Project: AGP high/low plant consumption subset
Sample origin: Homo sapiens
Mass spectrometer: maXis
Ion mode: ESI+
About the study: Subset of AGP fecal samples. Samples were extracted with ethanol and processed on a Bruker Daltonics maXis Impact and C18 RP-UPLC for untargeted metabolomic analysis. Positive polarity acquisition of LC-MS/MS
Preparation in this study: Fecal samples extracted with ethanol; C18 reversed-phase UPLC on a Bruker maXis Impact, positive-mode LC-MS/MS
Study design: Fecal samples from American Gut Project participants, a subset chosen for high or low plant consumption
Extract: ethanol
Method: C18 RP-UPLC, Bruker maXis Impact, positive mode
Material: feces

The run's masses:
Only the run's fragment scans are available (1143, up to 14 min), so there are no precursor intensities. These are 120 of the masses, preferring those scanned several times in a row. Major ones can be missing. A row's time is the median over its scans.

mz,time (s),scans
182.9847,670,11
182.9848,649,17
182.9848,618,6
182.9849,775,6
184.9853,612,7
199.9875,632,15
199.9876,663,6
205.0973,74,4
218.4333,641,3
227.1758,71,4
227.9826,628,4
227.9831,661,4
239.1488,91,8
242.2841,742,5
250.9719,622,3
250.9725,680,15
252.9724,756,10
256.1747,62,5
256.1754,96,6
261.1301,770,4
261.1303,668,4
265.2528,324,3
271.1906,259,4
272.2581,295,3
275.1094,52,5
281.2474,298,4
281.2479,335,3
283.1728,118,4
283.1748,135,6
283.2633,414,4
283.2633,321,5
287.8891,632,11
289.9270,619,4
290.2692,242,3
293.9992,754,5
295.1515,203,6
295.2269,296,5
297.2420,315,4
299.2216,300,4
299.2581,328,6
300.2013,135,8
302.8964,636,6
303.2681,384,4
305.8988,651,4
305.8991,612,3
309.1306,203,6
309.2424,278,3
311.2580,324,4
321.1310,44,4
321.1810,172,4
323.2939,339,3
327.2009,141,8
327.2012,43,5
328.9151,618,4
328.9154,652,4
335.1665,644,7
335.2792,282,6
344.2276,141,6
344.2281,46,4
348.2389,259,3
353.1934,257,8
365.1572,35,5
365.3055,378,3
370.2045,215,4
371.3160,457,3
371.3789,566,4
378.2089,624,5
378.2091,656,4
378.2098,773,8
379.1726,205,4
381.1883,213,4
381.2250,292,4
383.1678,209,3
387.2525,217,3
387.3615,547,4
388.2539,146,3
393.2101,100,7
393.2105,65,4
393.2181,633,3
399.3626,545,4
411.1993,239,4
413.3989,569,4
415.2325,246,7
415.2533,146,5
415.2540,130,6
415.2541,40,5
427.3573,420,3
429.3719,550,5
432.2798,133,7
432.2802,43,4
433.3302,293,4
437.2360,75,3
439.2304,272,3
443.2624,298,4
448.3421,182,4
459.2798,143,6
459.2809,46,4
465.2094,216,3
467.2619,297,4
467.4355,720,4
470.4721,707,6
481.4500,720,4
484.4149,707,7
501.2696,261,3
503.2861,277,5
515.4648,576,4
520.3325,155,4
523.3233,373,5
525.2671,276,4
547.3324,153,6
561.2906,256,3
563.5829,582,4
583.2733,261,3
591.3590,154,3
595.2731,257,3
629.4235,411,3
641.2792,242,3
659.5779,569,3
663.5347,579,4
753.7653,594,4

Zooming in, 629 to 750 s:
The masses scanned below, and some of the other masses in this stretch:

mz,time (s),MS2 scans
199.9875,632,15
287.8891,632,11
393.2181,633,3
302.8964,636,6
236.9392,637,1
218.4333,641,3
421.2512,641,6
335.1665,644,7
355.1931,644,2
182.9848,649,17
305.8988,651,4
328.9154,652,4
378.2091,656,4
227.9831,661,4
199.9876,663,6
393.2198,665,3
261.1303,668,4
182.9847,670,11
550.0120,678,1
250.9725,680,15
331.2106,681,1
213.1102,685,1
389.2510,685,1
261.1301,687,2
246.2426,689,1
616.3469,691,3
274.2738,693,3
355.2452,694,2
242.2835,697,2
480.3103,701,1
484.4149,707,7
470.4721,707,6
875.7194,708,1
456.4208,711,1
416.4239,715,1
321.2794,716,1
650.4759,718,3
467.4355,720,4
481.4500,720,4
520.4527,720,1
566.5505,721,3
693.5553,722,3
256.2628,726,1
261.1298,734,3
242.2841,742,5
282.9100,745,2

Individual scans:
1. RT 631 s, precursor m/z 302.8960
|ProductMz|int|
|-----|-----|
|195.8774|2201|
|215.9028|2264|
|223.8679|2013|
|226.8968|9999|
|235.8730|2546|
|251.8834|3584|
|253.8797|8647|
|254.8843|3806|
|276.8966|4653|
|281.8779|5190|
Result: Reads as inorganic or metal-containing ion. Confidence 0.65.

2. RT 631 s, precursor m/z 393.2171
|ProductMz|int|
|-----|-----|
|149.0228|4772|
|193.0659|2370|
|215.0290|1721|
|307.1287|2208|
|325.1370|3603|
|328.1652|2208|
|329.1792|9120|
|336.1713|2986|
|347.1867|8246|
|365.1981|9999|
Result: Tentative composition C24H29N2O3+.

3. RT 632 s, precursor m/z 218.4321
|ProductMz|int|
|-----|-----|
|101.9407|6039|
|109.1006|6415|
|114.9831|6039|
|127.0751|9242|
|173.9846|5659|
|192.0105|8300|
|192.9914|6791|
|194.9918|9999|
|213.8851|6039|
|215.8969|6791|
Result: No confident formula. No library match.

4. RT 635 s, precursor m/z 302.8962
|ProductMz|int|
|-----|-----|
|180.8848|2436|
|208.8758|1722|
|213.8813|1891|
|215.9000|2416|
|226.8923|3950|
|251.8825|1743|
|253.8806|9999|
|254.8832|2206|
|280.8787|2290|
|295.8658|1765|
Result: Reads as inorganic or metal-containing ion. Confidence 0.65.

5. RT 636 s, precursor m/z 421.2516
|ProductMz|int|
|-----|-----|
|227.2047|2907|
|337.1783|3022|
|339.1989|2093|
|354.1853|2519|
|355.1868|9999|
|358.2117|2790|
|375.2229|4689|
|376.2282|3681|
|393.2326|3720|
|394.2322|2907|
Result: Neutral losses: CH3NO to 376.2282. No confident formula. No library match.

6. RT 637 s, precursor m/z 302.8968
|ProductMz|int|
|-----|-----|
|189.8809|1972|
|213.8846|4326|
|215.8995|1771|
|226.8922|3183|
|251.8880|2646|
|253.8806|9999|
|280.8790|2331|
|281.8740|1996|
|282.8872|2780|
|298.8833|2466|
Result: Reads as inorganic or metal-containing ion. Confidence 0.65.

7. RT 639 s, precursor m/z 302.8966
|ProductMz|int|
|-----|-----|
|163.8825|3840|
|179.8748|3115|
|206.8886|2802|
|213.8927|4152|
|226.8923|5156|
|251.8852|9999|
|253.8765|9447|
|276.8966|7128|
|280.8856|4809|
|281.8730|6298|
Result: Reads as inorganic or metal-containing ion. Confidence 0.65.

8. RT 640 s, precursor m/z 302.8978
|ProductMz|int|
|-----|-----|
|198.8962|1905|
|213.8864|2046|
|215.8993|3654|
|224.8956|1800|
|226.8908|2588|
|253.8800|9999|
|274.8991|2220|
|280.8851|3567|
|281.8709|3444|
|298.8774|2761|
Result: Reads as inorganic or metal-containing ion. Confidence 0.65.

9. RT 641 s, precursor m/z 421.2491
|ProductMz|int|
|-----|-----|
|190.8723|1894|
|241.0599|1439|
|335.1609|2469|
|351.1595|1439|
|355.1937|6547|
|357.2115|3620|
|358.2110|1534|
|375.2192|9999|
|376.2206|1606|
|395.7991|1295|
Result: No confident formula. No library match.

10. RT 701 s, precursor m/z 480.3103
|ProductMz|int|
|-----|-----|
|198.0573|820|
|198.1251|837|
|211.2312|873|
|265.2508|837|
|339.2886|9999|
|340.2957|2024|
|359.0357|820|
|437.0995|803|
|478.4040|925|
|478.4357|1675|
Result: Tentative composition C30H42NO4+.

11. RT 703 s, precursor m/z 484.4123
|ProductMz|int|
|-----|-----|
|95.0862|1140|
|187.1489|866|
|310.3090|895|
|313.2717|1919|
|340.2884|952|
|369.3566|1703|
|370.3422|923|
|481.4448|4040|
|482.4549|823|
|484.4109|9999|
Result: No confident formula. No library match.

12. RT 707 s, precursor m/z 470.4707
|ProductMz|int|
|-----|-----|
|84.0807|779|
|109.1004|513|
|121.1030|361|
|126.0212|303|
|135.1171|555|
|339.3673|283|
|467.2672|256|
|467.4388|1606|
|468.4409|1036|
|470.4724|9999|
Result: Small ions: 109.1004 C8H13+, 84.0807 C5H10N+. Commonly read as 84.0807 (lysine or pipecolate immonium), though other structures fit. No confident formula. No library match.

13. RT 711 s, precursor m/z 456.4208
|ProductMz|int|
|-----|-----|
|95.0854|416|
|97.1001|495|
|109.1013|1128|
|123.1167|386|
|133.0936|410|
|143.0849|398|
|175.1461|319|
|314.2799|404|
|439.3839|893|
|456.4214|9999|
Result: Small ions: 143.0849 C11H11+, 123.1167 C9H15+, 109.1013 C8H13+, 97.1001 C7H13+, 95.0854 C7H11+. No confident formula. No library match.

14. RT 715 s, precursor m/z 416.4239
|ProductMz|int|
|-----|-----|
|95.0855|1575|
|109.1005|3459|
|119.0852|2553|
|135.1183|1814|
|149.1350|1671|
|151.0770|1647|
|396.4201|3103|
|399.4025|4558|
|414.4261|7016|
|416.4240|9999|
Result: Small ions: 119.0852 C9H11+, 109.1005 C8H13+, 95.0855 C7H11+. No confident formula. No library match.

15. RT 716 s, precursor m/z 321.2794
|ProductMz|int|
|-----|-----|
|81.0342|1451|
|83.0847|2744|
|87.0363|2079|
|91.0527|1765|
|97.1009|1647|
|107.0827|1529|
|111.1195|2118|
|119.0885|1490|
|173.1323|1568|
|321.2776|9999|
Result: Small ions: 97.1009 C7H13+, 83.0847 C6H11+. No confident formula. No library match.

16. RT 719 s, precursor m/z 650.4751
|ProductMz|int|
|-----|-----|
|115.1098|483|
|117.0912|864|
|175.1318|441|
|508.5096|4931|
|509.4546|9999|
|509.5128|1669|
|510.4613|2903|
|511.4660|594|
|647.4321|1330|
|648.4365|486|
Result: Lipid: PE 29:0 (C34H68NO8P, [M+H]+).
Annotated peaks: 509.4546 = C32H61O4+ | 175.1318 = C9H19O3+ | 117.0912 = C6H13O2+

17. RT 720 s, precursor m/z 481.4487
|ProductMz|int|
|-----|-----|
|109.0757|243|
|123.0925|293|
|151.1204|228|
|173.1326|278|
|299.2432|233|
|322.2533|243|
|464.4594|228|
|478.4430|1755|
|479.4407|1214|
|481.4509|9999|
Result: Small ions: 109.0757 C6H9N2+. No confident formula. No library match.

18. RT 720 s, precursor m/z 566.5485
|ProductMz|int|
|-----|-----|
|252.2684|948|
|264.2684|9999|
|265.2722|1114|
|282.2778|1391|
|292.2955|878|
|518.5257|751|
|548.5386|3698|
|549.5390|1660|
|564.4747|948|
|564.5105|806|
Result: Level 3: Cer 18:1;O2/18:0 | C36H71NO3 | [M+H]+.
Annotated peaks: 548.5386 = C36H70NO2+ (H2O lost) | 518.5257 = C35H68NO+ (CH4O2 lost) | 282.2778 = C18H36NO+ | 252.2684 = C17H34N+

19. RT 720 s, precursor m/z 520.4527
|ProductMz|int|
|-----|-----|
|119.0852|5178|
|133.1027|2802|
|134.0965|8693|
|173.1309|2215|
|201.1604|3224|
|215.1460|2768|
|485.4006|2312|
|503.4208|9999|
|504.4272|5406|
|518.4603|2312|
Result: Small ions: 119.0852 C9H11+. No confident formula. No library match.

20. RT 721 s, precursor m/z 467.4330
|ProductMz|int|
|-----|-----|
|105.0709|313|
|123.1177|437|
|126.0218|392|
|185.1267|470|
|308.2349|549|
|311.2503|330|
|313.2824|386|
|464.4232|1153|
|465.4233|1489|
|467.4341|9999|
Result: No confident formula. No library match.

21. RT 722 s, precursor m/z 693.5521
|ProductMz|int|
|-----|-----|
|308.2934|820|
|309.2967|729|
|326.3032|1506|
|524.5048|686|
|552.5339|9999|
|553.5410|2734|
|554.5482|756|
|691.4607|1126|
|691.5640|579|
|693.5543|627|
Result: The ion is C37H78N2O7P+. Confidence 0.92. Likely class: Organic phosphoric acids and derivatives.
Annotated peaks: 693.5543 = C37H78N2O7P+ precursor | 554.5482 = C35H72NO3+ | 552.5339 = C35H70NO3+ | 326.3032 = C20H40NO2+ | 308.2934 = C20H38NO+

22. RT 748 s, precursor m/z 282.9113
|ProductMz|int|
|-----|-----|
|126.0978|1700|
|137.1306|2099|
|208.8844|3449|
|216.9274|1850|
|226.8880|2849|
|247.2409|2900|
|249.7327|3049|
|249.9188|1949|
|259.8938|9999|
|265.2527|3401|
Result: Reads as inorganic or metal-containing ion. Confidence 0.65.

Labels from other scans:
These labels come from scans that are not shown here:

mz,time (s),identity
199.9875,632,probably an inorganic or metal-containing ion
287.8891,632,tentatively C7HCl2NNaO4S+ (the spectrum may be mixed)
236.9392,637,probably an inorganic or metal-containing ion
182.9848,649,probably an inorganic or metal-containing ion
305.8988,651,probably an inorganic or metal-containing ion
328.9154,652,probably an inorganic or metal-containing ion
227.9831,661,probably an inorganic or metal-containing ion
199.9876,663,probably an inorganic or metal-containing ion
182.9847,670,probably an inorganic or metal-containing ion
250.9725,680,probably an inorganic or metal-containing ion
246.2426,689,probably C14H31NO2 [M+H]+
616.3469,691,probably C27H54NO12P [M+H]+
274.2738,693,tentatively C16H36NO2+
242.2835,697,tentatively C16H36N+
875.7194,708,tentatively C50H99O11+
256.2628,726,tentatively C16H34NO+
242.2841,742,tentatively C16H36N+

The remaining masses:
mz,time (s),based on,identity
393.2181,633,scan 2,tentatively C24H29N2O3+
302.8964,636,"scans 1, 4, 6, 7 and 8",probably an inorganic or metal-containing ion
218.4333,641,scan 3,unknown
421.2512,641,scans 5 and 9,unknown
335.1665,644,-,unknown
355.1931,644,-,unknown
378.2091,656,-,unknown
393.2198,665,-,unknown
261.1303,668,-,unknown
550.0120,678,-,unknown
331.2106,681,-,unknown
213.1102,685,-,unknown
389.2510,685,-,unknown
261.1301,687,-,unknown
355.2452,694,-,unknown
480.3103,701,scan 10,tentatively C30H42NO4+
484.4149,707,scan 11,unknown
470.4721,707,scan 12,unknown
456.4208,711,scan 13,unknown
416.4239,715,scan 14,unknown
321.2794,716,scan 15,unknown
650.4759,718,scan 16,"PE 29:0, C34H68NO8P [M+H]+"
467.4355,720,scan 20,unknown
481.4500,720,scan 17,unknown
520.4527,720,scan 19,unknown
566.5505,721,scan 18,"Cer 18:1;O2/18:0, C36H71NO3 [M+H]+"
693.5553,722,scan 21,C37H78N2O7P+
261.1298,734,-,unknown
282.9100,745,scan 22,probably an inorganic or metal-containing ion